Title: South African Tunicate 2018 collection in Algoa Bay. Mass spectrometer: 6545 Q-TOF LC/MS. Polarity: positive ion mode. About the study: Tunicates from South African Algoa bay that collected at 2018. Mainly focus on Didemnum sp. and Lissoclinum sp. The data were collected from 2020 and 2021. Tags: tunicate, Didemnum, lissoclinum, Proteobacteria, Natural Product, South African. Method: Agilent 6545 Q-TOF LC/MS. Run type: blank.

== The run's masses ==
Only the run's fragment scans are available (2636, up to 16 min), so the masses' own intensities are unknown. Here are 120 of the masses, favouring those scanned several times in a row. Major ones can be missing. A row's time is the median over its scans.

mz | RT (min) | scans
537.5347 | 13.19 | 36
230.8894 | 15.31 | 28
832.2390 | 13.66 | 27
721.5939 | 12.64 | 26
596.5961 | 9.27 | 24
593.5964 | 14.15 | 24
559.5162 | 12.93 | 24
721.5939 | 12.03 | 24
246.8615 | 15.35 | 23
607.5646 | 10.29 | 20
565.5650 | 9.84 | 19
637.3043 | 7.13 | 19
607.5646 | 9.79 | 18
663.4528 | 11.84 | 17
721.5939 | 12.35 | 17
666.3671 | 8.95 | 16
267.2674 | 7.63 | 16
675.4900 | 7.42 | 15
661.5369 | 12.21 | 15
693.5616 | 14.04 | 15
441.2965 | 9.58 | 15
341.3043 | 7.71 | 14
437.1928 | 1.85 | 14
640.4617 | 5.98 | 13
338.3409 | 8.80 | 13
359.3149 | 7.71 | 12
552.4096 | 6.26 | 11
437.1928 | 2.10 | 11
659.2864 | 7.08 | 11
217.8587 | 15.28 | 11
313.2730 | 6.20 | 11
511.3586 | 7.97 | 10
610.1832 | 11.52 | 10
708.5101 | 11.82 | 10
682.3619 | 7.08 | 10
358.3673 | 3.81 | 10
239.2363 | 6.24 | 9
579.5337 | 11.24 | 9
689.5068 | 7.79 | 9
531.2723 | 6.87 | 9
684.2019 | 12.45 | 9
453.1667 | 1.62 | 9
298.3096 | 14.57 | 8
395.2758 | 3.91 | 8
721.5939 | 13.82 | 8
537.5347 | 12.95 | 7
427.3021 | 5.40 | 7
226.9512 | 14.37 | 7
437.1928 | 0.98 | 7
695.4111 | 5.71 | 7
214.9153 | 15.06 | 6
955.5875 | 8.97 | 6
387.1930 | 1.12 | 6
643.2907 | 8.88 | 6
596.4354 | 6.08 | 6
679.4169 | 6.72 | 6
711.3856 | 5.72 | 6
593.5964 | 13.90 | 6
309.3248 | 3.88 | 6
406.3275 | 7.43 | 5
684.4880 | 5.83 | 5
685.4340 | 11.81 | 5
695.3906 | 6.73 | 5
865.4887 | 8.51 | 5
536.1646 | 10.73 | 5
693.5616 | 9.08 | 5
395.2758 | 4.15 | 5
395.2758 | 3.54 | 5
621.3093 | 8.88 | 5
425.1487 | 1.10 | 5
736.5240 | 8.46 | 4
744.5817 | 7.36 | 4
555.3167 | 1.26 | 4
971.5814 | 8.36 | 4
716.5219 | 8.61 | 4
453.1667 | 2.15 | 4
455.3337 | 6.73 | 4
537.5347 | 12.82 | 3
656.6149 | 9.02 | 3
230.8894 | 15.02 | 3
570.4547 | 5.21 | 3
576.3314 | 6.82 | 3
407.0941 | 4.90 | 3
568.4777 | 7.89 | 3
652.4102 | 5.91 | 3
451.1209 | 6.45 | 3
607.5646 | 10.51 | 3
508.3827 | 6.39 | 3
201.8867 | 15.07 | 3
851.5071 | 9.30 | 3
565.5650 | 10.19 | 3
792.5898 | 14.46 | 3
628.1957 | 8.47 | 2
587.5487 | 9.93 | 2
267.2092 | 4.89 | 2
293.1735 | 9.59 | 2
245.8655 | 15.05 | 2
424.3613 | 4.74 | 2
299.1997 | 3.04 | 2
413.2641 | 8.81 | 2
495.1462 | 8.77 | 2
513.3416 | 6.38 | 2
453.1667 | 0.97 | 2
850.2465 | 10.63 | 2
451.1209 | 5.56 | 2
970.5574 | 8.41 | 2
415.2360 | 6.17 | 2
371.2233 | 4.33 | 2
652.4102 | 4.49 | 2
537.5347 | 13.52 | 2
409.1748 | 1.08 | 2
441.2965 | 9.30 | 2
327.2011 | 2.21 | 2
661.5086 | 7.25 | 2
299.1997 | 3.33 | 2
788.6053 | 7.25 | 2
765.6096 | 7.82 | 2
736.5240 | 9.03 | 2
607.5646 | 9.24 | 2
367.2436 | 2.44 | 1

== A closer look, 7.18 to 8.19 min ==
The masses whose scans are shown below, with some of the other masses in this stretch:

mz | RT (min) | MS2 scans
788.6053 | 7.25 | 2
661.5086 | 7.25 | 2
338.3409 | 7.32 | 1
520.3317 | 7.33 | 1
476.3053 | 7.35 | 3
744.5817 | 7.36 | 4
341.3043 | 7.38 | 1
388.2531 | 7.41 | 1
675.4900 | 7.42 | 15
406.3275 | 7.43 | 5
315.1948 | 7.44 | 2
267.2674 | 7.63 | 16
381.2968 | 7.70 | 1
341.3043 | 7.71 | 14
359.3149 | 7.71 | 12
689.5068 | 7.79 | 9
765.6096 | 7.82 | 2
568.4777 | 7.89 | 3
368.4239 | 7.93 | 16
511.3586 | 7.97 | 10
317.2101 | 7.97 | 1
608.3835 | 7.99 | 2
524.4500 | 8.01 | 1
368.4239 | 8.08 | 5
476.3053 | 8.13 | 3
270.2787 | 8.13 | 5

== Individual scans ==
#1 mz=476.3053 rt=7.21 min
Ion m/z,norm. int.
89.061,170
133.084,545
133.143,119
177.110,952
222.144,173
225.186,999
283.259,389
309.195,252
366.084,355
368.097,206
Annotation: Tentative composition C20H46NO11+. A better scan would help confirm this. Some main peaks are unassigned, so the spectrum may be mixed.

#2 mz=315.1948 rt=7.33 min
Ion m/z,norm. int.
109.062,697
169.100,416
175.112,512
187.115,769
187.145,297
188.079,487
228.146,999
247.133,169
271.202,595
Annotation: Precursor loses C5H8 to 247.133. Low-mass fragments fit 169.100 C13H13+.

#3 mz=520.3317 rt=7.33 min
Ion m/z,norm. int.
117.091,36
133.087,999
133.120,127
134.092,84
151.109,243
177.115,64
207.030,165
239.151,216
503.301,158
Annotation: Tentative composition C22H50NO12+.

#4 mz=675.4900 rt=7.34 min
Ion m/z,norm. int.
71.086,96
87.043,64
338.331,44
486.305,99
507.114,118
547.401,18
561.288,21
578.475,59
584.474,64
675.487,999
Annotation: Low-mass fragments fit 87.043 C4H7O2+, 71.086 C5H11+.

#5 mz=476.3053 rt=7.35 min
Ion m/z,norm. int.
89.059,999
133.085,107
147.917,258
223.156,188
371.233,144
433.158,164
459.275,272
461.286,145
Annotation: Likely decaethylene glycol, OCCOCCOCCOCCOCCOCCOCCOCCOCCOCCO (C20H42O11, [M+NH4]+).
Peak formulas, by exact mass: 89.059 C4H9O2+; 133.085 C6H13O3+; 223.156 C13H21NO2+•
Candidates for C20H42O11 [M+NH4]+, with the chance of each: decaethylene glycol, OCCOCCOCCOCCOCCOCCOCCOCCOCCOCCO (0.83); not listed (0.17)

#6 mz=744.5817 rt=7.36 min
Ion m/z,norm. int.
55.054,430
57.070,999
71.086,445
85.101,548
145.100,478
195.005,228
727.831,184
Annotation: Ion C38H82NO12+, likely [M+NH4]+ of C38H78O12; structure open. Class: Organooxygen compounds. A better scan would help confirm this.
Peak formulas, by exact mass: 55.054 C4H7+; 57.070 C4H9+; 71.086 C5H11+; 85.101 C6H13+
Candidates for C38H78O12 [M+NH4]+, with the chance of each: CCCCCCCCCCCCOCCOCCOCCOCCOCCOCCOCCOCCOCCOCCOCCOCCCC (0.39); CCCCCCCCCCCCCCCCOCCOCCOCCOCCOCCOCCOCCOCCOCCOCCOCCO (0.12); not listed (0.49)

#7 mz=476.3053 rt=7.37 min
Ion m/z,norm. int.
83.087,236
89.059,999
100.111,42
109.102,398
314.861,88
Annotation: [M+NH4]+ of C20H42O11; best candidate, uncertain: decaethylene glycol, OCCOCCOCCOCCOCCOCCOCCOCCOCCOCCO.
Peak formulas, by exact mass: 89.059 C4H9O2+; 109.102 C8H13+
Candidates for C20H42O11 [M+NH4]+, with the chance of each: decaethylene glycol, OCCOCCOCCOCCOCCOCCOCCOCCOCCOCCO (0.65); not listed (0.35)

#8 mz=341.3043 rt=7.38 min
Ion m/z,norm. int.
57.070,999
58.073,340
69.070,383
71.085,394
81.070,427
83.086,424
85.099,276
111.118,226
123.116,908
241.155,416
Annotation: The ion is C21H41O3+.
Peak formulas, by exact mass: 57.070 C4H9+; 69.070 C5H9+; 71.085 C5H11+; 81.070 C6H9+; 83.086 C6H11+; 123.116 C9H15+

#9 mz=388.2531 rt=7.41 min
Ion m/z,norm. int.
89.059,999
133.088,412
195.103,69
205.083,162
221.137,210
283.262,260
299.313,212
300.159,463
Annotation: Tentative composition C16H38NO9+.
Peak formulas, by exact mass: 89.059 C4H9O2+

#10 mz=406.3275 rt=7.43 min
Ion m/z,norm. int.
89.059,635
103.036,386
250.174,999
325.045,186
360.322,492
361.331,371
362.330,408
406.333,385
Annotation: Precursor loses CH2O2 to 360.322. Low-mass fragments fit 89.059 C4H9O2+.

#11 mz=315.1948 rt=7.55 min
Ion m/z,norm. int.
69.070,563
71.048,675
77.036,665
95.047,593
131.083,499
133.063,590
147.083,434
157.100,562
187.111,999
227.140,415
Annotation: The ion is C20H27O3+. Some main peaks are unassigned, so the spectrum may be mixed.

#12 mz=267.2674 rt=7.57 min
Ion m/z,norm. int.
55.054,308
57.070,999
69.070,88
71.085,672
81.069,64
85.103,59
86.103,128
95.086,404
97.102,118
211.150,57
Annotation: The ion is C18H35O+.
Peak formulas, by exact mass: 55.054 C4H7+; 57.070 C4H9+; 69.070 C5H9+ (loss of C13H26O); 71.085 C5H11+ (loss of C13H24O); 81.069 C6H9+ (loss of C12H26O); 95.086 C7H11+ (loss of C11H24O); 97.102 C7H13+ (loss of C11H22O)

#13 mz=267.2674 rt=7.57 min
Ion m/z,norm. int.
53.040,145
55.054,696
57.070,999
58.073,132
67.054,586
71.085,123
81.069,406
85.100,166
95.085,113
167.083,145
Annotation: The ion is C18H35O+.
Peak formulas, by exact mass: 55.054 C4H7+; 57.070 C4H9+; 67.054 C5H7+; 71.085 C5H11+ (loss of C13H24O); 81.069 C6H9+ (loss of C12H26O); 85.100 C6H13+ (loss of C12H22O); 95.085 C7H11+ (loss of C11H24O)

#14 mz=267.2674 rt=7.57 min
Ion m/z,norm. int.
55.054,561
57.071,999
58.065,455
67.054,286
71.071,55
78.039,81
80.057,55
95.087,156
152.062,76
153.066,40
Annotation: The ion is C18H35O+.
Peak formulas, by exact mass: 55.054 C4H7+; 57.071 C4H9+; 67.054 C5H7+

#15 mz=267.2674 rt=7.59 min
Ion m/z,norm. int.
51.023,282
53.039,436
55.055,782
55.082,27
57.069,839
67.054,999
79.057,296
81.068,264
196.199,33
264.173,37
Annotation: The ion is C18H35O+.
Peak formulas, by exact mass: 51.023 C4H3+; 53.039 C4H5+; 55.055 C4H7+; 57.069 C4H9+; 67.054 C5H7+

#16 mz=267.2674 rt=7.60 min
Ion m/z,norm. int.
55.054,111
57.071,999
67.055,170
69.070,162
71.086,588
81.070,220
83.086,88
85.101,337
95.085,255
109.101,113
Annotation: The ion is C18H35O+.
Peak formulas, by exact mass: 55.054 C4H7+; 57.071 C4H9+; 67.055 C5H7+; 69.070 C5H9+ (loss of C13H26O); 71.086 C5H11+ (loss of C13H24O); 81.070 C6H9+ (loss of C12H26O); 83.086 C6H11+ (loss of C12H24O); 85.101 C6H13+ (loss of C12H22O); 95.085 C7H11+ (loss of C11H24O); 109.101 C8H13+ (loss of C10H22O)

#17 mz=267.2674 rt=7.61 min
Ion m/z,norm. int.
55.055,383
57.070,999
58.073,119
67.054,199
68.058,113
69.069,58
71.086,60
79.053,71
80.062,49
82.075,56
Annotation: The ion is C18H35O+.
Peak formulas, by exact mass: 55.055 C4H7+; 57.070 C4H9+; 67.054 C5H7+; 69.069 C5H9+ (loss of C13H26O); 71.086 C5H11+ (loss of C13H24O)

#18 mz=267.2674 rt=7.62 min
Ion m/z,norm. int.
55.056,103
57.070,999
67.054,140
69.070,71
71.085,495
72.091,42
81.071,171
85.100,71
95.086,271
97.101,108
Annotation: The ion is C18H35O+.
Peak formulas, by exact mass: 57.070 C4H9+; 67.054 C5H7+; 69.070 C5H9+ (loss of C13H26O); 71.085 C5H11+ (loss of C13H24O); 81.071 C6H9+ (loss of C12H26O); 85.100 C6H13+ (loss of C12H22O); 95.086 C7H11+ (loss of C11H24O); 97.101 C7H13+ (loss of C11H22O)

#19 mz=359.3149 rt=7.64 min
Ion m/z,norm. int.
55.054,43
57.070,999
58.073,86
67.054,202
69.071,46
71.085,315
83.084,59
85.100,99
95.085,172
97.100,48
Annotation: C21H42O4, [M+H]+: MG 18:0 or an isomer (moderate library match).
Peak formulas, by exact mass: 55.054 C4H7+; 57.070 C4H9+; 67.054 C5H7+; 71.085 C5H11+; 95.085 C7H11+

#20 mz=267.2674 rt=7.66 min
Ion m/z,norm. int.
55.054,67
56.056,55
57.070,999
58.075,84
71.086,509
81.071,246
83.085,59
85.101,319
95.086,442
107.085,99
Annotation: The ion is C18H35O+.
Peak formulas, by exact mass: 55.054 C4H7+; 57.070 C4H9+; 71.086 C5H11+ (loss of C13H24O); 81.071 C6H9+ (loss of C12H26O); 83.085 C6H11+ (loss of C12H24O); 85.101 C6H13+ (loss of C12H22O); 95.086 C7H11+ (loss of C11H24O); 107.085 C8H11+

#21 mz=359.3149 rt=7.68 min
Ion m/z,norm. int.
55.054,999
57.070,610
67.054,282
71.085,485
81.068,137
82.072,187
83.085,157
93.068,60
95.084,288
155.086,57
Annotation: Level 3: C21H42O4 | [M+H]+ | MG 18:0 or isomer.
Peak formulas, by exact mass: 55.054 C4H7+; 57.070 C4H9+; 67.054 C5H7+; 71.085 C5H11+; 83.085 C6H11+

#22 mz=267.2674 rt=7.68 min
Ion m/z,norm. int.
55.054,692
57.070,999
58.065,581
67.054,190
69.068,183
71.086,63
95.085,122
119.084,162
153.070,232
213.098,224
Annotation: The ion is C18H35O+.
Peak formulas, by exact mass: 55.054 C4H7+; 57.070 C4H9+; 67.054 C5H7+; 71.086 C5H11+ (loss of C13H24O); 95.085 C7H11+ (loss of C11H24O)

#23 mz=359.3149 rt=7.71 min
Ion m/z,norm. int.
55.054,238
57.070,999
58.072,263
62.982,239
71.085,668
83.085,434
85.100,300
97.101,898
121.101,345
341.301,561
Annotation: A weak lead: MG 18:0, C21H42O4, [M+H]+.
Peak formulas, by exact mass: 55.054 C4H7+; 57.070 C4H9+; 71.085 C5H11+; 83.085 C6H11+; 97.101 C7H13+; 121.101 C9H13+

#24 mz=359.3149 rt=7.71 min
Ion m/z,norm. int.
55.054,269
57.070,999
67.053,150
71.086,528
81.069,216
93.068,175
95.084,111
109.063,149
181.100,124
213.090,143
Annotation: [M+H]+ of MG 18:0, C21H42O4.
Peak formulas, by exact mass: 55.054 C4H7+; 57.070 C4H9+; 71.086 C5H11+; 81.069 C6H9+

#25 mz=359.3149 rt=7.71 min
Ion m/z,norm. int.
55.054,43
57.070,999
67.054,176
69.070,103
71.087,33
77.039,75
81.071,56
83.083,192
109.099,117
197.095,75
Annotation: Tentative: MG 18:0 (C21H42O4, [M+H]+).
Peak formulas, by exact mass: 55.054 C4H7+; 57.070 C4H9+; 67.054 C5H7+; 69.070 C5H9+; 81.071 C6H9+

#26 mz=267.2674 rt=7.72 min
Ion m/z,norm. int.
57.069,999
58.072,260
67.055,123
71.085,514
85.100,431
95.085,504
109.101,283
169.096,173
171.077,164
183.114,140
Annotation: The ion is C18H35O+.
Peak formulas, by exact mass: 57.069 C4H9+; 67.055 C5H7+; 71.085 C5H11+ (loss of C13H24O); 95.085 C7H11+ (loss of C11H24O); 109.101 C8H13+ (loss of C10H22O)

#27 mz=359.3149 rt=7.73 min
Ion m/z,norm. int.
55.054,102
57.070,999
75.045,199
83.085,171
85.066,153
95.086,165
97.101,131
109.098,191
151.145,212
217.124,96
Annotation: [M+H]+ of MG 18:0, C21H42O4.
Peak formulas, by exact mass: 55.054 C4H7+; 57.070 C4H9+; 83.085 C6H11+; 95.086 C7H11+; 97.101 C7H13+

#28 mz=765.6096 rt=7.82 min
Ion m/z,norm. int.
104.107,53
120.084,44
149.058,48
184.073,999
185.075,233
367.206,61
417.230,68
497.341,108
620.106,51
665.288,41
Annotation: Ion C41H86N2O8P+, likely [M+NH4]+ of C41H82NO8P; structure open.
Peak formulas, by exact mass: 104.107 C5H14NO+; 184.073 C5H15NO4P+

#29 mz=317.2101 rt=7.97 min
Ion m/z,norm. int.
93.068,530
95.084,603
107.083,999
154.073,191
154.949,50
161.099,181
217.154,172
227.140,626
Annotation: Candidate ion formulas, none certain: C18H30NaO3+, score 0.15.

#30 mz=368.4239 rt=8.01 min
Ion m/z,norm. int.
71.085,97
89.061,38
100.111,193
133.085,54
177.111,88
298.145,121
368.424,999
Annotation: The ion is C25H54N+. A better scan would help confirm this.

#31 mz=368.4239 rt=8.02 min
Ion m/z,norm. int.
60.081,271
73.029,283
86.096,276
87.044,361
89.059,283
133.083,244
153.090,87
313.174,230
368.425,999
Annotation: The ion is C25H54N+. A better scan would help confirm this.

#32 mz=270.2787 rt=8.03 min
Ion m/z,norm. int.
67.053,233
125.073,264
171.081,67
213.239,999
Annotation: Tentative composition C17H36NO+. Some main peaks are unassigned, so the spectrum may be mixed.

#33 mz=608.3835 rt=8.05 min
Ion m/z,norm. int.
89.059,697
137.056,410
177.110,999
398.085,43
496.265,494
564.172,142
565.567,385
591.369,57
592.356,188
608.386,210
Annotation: Tentative composition C26H58NO14+. Some main peaks are unassigned, so the spectrum may be mixed.

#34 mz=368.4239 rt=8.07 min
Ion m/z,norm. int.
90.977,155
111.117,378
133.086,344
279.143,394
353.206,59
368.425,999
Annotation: The ion is C25H54N+. A better scan would help confirm this.

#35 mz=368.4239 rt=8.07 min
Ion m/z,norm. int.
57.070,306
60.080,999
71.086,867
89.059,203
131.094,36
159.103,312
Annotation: [M]+ of C25H54N; a weak lead is docosyl(trimethyl)azanium, CCCCCCCCCCCCCCCCCCCCCC[N+](C)(C)C or something close to it.
Peak formulas, by exact mass: 57.070 C4H9+; 60.080 C3H10N+; 71.086 C5H11+
Candidates for C25H54N [M]+, with the chance of each: docosyl(trimethyl)azanium, CCCCCCCCCCCCCCCCCCCCCC[N+](C)(C)C (0.43); not listed (0.57)

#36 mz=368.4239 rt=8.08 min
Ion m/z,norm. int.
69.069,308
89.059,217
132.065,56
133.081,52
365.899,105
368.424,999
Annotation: The ion is C25H54N+. A better scan would help confirm this.

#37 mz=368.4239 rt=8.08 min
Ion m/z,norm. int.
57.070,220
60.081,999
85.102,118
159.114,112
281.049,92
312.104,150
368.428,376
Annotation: [M]+ of C25H54N; a weak lead is docosyl(trimethyl)azanium, CCCCCCCCCCCCCCCCCCCCCC[N+](C)(C)C or something close to it.
Peak formulas, by exact mass: 57.070 C4H9+; 60.081 C3H10N+; 368.428 C25H54N+ precursor
Candidates for C25H54N [M]+, with the chance of each: docosyl(trimethyl)azanium, CCCCCCCCCCCCCCCCCCCCCC[N+](C)(C)C (0.44); not listed (0.56)

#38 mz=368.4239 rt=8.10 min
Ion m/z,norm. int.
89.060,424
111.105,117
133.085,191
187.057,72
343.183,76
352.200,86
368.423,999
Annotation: The ion is C25H54N+. A better scan would help confirm this.

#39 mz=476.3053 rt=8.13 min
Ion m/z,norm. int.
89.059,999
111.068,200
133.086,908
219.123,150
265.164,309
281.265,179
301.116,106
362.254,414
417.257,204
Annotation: Tentative composition C20H46NO11+.
Peak formulas, by exact mass: 89.059 C4H9O2+; 133.086 C6H13O3+; 219.123 C10H19O5+; 362.254 C18H36NO6+

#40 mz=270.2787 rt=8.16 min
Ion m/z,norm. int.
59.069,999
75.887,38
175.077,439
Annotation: Tentative composition C17H36NO+. Some main peaks are unassigned, so the spectrum may be mixed.

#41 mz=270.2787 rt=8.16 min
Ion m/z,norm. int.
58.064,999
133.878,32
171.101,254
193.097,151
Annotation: Tentative composition C17H36NO+.
Peak formulas, by exact mass: 58.064 C3H8N+

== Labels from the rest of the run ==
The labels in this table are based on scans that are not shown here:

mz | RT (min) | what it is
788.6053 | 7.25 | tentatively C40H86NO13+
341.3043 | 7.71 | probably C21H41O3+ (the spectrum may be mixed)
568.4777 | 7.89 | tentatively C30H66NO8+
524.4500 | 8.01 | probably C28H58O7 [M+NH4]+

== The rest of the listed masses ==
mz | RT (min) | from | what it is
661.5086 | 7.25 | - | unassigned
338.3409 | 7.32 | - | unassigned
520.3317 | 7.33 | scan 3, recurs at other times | tentatively C22H50NO12+ (perhaps background, or a peak's tail)
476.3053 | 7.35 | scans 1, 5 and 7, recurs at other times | likely decaethylene glycol, C20H42O11 [M+NH4]+, usually a lab contaminant (perhaps background, or a peak's tail)
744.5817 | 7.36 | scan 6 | probably C38H78O12 [M+NH4]+
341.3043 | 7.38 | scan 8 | C21H41O3+
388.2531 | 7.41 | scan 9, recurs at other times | tentatively C16H38NO9+ (perhaps background, or a peak's tail)
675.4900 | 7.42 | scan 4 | unassigned
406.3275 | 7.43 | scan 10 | unassigned
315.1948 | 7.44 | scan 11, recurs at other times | probably C20H27O3+ (the spectrum may be mixed) (perhaps background, or a peak's tail)
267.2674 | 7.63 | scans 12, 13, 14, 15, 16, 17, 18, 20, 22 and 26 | C18H35O+
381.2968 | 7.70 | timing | probably [M+Na]+ of the molecule that gives 359.3149 (MG 18:0)
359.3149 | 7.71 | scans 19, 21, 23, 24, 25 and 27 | MG 18:0, C21H42O4 [M+H]+
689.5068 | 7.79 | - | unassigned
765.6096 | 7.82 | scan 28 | probably C41H82NO8P [M+NH4]+
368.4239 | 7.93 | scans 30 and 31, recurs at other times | probably C25H54N+ (perhaps background, or a peak's tail)
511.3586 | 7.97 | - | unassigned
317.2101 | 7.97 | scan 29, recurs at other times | unassigned (perhaps background, or a peak's tail)
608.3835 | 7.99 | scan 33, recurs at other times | tentatively C26H58NO14+ (the spectrum may be mixed) (perhaps background, or a peak's tail)
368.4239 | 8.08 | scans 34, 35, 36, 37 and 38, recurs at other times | tentatively docosyl(trimethyl)azanium or an isomer, C25H54N [M]+, usually a lab contaminant (perhaps background, or a peak's tail)
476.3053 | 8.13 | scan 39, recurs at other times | tentatively C20H46NO11+ (perhaps background, or a peak's tail)
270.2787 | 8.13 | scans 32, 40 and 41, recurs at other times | tentatively C17H36NO+ (the spectrum may be mixed) (perhaps background, or a peak's tail)

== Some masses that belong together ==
- At 7.71 min, 2 masses probably come from one molecule, MG 18:0 (C21H42O4): 359.3149 [M+H]+ and 381.2968 [M+Na]+.